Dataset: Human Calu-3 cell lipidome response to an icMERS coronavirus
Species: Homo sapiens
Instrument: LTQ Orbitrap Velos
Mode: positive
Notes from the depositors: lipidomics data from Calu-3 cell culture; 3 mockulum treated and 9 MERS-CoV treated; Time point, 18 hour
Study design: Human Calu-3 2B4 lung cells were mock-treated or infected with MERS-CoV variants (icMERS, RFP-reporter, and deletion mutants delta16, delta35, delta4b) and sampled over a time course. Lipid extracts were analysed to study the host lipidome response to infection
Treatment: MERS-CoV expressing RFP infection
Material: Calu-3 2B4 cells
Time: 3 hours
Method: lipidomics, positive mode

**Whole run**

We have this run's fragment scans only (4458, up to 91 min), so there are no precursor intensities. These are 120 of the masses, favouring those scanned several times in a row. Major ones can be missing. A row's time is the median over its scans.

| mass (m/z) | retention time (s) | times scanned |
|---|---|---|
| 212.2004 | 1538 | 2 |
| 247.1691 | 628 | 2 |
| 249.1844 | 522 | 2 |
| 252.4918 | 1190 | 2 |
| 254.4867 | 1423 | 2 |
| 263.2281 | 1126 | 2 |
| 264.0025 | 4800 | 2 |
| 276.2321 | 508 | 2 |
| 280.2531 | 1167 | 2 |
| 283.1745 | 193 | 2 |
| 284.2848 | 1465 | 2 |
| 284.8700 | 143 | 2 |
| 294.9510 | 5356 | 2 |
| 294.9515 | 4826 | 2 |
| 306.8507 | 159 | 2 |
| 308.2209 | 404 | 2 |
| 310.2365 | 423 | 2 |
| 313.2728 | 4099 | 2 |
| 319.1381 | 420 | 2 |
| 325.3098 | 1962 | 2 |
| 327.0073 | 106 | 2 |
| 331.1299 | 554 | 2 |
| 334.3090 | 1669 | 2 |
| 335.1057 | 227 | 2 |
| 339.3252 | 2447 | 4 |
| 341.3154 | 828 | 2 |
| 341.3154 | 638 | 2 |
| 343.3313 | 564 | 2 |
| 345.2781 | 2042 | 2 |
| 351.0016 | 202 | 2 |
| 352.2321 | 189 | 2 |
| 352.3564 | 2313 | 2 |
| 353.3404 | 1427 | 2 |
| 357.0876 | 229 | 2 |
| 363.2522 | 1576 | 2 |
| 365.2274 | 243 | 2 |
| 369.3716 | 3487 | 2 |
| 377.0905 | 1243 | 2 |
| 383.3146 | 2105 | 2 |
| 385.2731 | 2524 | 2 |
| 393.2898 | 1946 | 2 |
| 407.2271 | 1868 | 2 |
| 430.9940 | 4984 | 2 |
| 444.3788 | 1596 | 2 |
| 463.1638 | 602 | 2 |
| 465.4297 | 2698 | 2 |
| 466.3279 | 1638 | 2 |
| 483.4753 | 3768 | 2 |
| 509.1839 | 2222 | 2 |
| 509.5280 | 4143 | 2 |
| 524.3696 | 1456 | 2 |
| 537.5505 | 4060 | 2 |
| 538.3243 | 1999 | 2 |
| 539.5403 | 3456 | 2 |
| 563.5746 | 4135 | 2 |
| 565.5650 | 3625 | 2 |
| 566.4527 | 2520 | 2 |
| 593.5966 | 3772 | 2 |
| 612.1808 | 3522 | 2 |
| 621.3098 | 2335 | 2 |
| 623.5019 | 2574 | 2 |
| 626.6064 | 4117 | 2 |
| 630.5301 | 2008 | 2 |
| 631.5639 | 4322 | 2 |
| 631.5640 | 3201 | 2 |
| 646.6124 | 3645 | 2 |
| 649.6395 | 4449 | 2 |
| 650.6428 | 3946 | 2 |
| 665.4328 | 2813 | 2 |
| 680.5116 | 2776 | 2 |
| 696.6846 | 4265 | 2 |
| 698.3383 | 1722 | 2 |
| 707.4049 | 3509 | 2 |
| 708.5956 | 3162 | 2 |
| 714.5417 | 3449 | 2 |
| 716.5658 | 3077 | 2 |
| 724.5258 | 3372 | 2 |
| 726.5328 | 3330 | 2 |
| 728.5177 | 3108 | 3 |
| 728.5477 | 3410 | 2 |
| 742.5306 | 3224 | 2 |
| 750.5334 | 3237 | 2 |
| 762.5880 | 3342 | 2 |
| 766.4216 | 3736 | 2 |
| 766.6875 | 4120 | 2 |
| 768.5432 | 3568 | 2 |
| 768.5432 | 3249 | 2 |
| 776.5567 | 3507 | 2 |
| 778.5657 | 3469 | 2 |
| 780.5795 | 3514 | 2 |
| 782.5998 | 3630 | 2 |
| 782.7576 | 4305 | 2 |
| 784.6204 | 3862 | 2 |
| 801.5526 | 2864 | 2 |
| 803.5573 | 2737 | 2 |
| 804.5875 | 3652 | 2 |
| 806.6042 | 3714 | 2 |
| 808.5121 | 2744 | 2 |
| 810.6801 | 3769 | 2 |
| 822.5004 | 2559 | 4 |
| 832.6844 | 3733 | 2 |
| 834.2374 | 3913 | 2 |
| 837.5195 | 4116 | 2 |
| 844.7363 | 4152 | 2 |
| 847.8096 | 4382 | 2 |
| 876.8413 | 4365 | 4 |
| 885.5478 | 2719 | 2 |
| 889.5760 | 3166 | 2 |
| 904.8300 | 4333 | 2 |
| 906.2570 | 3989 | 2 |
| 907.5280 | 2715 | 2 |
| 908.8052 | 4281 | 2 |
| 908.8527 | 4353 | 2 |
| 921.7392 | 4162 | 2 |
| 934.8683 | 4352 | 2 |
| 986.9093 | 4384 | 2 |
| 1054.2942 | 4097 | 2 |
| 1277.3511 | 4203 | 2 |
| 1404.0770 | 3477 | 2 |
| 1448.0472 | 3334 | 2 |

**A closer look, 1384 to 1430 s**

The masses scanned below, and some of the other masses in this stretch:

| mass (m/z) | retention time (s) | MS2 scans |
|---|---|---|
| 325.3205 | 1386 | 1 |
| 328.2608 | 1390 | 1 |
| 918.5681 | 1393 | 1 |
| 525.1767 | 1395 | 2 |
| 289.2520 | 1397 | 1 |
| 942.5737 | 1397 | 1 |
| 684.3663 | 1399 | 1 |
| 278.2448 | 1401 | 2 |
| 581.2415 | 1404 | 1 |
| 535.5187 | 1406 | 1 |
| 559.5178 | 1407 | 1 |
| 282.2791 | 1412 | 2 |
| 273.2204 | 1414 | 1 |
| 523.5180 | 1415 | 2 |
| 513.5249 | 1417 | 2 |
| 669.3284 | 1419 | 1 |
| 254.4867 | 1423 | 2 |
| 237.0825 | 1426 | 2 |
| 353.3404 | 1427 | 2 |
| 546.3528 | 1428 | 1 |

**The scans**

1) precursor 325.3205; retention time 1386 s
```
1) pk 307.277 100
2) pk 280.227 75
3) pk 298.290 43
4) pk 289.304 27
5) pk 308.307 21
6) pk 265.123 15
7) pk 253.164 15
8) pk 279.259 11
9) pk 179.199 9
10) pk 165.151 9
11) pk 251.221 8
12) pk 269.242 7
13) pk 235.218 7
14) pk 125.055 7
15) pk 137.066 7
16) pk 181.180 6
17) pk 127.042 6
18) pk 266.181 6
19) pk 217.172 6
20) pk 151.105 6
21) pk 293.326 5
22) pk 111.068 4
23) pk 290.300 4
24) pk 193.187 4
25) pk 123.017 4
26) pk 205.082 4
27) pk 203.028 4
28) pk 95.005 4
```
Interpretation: Ion formula probably C20H41N2O+. This scan alone may not settle the call. Much of the strong signal is not assigned to this ion.

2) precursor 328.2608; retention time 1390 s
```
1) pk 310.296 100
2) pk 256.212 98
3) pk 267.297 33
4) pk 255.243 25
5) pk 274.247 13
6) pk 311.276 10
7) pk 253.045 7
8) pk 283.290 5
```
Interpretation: Composition C20H35NNaO+; not identified further. Another ion of the same compound would help confirm this.

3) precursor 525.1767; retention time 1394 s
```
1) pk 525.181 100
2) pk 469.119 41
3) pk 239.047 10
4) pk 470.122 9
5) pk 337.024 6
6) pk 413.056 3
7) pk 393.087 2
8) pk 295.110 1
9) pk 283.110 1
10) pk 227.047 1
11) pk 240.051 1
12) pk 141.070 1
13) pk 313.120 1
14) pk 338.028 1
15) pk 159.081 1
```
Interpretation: Ion formula probably C29H25F4N2O3+. This scan alone may not settle the call.

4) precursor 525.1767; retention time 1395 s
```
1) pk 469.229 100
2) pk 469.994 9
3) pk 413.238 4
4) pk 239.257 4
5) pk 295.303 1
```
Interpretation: Ion formula probably C25H35O8P2+. This scan alone may not settle the call. Much of the strong signal is not assigned to this ion.

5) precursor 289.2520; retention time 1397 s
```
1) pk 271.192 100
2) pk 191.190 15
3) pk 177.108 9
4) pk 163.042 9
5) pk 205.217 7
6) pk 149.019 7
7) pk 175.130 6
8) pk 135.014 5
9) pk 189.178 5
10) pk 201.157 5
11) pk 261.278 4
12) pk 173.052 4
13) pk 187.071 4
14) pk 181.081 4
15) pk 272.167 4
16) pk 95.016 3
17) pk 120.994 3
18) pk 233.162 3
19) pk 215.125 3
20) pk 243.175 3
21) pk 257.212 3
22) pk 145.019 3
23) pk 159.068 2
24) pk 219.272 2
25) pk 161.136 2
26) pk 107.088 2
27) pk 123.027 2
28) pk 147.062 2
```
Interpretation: Composition C20H33O+; not identified further. This scan alone may not settle the call. Much of the strong signal is not assigned to this ion.

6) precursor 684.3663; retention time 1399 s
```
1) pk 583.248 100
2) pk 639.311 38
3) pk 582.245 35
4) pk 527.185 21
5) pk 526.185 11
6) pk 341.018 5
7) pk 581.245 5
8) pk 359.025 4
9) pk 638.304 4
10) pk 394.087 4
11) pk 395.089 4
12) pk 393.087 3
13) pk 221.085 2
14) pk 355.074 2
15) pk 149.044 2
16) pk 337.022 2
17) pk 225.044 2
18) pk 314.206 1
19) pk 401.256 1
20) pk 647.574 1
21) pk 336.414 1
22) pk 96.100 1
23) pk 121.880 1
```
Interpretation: Likely siloxane background ion. This scan alone may not settle the call.

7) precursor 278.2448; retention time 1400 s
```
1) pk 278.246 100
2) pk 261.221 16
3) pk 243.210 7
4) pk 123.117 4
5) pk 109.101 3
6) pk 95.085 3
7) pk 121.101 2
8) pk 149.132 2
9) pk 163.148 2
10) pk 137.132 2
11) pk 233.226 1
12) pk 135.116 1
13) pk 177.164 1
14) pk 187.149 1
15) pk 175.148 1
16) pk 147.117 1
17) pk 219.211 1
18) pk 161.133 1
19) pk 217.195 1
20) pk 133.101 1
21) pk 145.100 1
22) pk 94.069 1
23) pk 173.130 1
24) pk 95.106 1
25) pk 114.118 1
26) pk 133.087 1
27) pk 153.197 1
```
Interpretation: Ion formula probably C16H33NNaO+. Another ion of the same compound would help confirm this.

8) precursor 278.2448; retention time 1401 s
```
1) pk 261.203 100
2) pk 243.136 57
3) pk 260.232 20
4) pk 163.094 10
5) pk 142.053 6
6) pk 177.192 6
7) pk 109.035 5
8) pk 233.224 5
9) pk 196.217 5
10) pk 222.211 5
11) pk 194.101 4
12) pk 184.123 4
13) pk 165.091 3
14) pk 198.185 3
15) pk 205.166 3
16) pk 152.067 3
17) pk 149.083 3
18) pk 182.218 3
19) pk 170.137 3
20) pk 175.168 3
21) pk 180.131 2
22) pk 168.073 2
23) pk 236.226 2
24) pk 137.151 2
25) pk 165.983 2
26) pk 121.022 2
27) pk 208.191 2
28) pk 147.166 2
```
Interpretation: Ion formula probably C16H33NNaO+. Another ion of the same compound would help confirm this.

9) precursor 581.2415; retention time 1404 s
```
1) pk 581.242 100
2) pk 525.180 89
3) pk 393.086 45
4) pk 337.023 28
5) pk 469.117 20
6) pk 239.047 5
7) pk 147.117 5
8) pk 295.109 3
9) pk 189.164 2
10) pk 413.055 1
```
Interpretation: Mass differences fit C4H8 to 525.180. By mass alone: 147.117 C11H15+. Tentative formulas, best first: C29H43O8P2+, score 0.20. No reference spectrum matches.

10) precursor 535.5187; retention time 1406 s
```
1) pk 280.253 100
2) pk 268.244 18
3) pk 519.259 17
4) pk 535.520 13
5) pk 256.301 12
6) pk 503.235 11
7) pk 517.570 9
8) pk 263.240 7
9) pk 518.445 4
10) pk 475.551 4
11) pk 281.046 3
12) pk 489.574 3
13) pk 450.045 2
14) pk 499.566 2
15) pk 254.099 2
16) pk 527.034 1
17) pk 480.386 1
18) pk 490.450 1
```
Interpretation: Ion formula probably C34H67N2O2+. Another ion of the same compound would help confirm this.

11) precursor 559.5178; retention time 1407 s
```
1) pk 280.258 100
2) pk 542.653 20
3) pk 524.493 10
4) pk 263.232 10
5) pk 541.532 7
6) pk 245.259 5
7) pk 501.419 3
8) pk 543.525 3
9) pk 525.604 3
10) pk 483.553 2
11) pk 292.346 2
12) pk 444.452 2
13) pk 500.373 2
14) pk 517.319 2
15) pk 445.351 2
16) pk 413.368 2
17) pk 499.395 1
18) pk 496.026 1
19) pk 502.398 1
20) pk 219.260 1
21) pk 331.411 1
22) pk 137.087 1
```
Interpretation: Ion formula probably C36H67N2O2+. Another ion of the same compound would help confirm this. Much of the strong signal is not assigned to this ion.

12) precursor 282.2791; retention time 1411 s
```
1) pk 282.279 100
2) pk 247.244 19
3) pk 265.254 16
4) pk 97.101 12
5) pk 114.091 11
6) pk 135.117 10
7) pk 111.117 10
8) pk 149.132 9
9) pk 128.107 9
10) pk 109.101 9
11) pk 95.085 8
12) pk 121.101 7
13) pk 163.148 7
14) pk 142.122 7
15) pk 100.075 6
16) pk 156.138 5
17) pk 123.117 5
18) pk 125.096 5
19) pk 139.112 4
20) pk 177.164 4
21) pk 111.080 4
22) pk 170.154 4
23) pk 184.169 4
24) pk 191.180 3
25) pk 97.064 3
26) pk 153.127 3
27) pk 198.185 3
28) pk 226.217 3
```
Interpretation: Composition C18H36NO+; not identified further. Class: Fatty Acyls.
Peak assignments:
  95.085 C7H11+ loss of C11H25NO
  97.064 C6H9O+ loss of C12H27N
  97.101 C7H13+ loss of C11H23NO
  100.075 C5H10NO+ loss of C13H26
  109.101 C8H13+ loss of C10H23NO
  111.080 C7H11O+ loss of C11H25N
  111.117 C8H15+ loss of C10H21NO
  114.091 C6H12NO+ loss of C12H24
  121.101 C9H13+
  123.117 C9H15+ loss of C9H21NO
  125.096 C8H13O+ loss of C10H23N
  128.107 C7H14NO+ loss of C11H22
  135.117 C10H15+
  139.112 C9H15O+ loss of C9H21N
  142.122 C8H16NO+ loss of C10H20
  149.132 C11H17+
  153.127 C10H17O+ loss of C8H19N
  156.138 C9H18NO+ loss of C9H18
  170.154 C10H20NO+ loss of C8H16
  184.169 C11H22NO+ loss of C7H14
  198.185 C12H24NO+ loss of C6H12
  226.217 C14H28NO+ loss of C4H8
  282.279 C18H36NO+ precursor

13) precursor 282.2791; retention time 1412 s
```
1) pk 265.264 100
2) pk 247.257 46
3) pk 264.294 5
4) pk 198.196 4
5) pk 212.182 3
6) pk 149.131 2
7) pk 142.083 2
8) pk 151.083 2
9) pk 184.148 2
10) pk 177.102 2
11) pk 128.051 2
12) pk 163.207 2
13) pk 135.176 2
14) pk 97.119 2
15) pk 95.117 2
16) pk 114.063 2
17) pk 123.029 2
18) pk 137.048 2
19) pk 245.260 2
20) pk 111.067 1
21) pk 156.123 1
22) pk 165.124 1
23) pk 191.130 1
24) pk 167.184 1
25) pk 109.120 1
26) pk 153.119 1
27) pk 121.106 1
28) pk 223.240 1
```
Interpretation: Composition C18H36NO+; not identified further. This scan alone may not settle the call. Much of the strong signal is not assigned to this ion.

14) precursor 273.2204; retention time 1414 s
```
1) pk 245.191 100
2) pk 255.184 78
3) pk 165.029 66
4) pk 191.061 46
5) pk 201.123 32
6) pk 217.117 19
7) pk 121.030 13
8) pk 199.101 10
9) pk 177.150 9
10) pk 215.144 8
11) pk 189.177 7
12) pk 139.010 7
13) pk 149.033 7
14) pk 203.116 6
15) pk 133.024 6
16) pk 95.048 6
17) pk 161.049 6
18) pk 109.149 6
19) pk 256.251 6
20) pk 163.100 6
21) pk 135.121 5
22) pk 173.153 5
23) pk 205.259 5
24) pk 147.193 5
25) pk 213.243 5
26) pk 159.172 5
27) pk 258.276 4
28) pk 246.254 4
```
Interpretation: Ion formula probably C19H29O+.

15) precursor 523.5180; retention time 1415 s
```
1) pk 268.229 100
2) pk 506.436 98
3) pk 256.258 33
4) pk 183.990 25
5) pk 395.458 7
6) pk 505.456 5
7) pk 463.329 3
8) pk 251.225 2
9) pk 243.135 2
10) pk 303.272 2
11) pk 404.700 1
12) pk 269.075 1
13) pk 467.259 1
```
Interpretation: Composition C33H67N2O2+; not identified further. This scan alone may not settle the call. Much of the strong signal is not assigned to this ion.

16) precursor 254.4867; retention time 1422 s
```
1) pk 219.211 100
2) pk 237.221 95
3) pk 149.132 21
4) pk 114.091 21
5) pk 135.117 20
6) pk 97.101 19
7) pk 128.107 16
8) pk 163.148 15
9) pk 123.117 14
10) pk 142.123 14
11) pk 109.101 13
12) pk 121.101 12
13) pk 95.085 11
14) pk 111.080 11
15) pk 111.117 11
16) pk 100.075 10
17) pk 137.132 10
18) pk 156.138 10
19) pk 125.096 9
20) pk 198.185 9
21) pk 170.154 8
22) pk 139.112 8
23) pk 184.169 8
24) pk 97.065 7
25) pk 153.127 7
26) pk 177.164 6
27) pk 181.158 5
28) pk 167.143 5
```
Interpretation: Formula: undetermined. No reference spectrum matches.

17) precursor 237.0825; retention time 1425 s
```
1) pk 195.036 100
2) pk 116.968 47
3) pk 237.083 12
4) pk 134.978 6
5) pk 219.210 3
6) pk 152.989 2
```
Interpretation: Likely inorganic or metal-containing ion.

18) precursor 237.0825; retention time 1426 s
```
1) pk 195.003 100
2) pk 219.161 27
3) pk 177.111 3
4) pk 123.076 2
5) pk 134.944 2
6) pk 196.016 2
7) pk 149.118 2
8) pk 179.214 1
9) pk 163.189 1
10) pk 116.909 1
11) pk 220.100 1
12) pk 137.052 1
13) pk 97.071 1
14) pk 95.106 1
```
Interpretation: Likely inorganic or metal-containing ion. This scan alone may not settle the call.

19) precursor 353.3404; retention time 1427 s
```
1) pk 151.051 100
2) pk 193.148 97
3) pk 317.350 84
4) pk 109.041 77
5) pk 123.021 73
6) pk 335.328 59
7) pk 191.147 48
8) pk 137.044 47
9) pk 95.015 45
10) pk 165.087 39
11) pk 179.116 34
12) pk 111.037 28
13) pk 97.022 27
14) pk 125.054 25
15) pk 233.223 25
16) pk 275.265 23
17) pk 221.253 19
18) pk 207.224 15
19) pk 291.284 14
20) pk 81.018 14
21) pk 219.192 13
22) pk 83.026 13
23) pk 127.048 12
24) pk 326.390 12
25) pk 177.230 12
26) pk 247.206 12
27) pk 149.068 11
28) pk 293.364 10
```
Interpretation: Composition C23H45O2+; not identified further. This scan alone may not settle the call. Much of the strong signal is not assigned to this ion.

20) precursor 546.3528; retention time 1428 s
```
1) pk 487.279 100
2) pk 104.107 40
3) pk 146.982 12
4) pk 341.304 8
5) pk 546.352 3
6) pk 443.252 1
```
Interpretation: C26H54NO7P, seen as [M+Na]+: LPC 18:0. Branching and the place of the chain on the backbone are not determined.
Peak assignments:
  104.107 C5H14NO+
  146.982 C2H5NaO4P+
  341.304 C21H41O3+
  443.252 C21H41NaO6P+ loss of C5H13NO
  487.279 C23H45NaO7P+ loss of C3H9N
  546.352 C26H54NNaO7P+ precursor

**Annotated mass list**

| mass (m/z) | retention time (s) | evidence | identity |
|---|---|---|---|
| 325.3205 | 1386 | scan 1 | tentatively C20H41N2O+ (the spectrum may be mixed) |
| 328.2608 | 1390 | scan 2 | probably C20H35NNaO+ |
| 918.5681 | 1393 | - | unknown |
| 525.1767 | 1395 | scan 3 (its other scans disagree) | tentatively C29H25F4N2O3+ |
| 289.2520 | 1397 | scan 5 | probably C20H33O+ (the spectrum may be mixed) |
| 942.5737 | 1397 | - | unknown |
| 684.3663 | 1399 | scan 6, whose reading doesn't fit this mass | unknown |
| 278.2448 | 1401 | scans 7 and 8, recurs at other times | tentatively C16H33NNaO+ (perhaps background, or a peak's tail) |
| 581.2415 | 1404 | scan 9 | unknown |
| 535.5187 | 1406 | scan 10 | tentatively C34H67N2O2+ |
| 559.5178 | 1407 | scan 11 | tentatively C36H67N2O2+ (the spectrum may be mixed) |
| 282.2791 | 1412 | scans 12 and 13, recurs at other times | C18H36NO+ (perhaps background, or a peak's tail) |
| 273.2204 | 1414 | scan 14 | tentatively C19H29O+ |
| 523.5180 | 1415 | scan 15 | probably C33H67N2O2+ (the spectrum may be mixed) |
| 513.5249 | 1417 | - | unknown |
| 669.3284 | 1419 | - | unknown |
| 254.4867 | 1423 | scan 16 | unknown |
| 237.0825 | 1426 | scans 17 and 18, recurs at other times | probably an inorganic or metal-containing ion (perhaps background, or a peak's tail) |
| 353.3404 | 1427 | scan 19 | probably C23H45O2+ (the spectrum may be mixed) |
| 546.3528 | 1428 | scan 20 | putatively LPC 18:0, C26H54NO7P [M+Na]+ |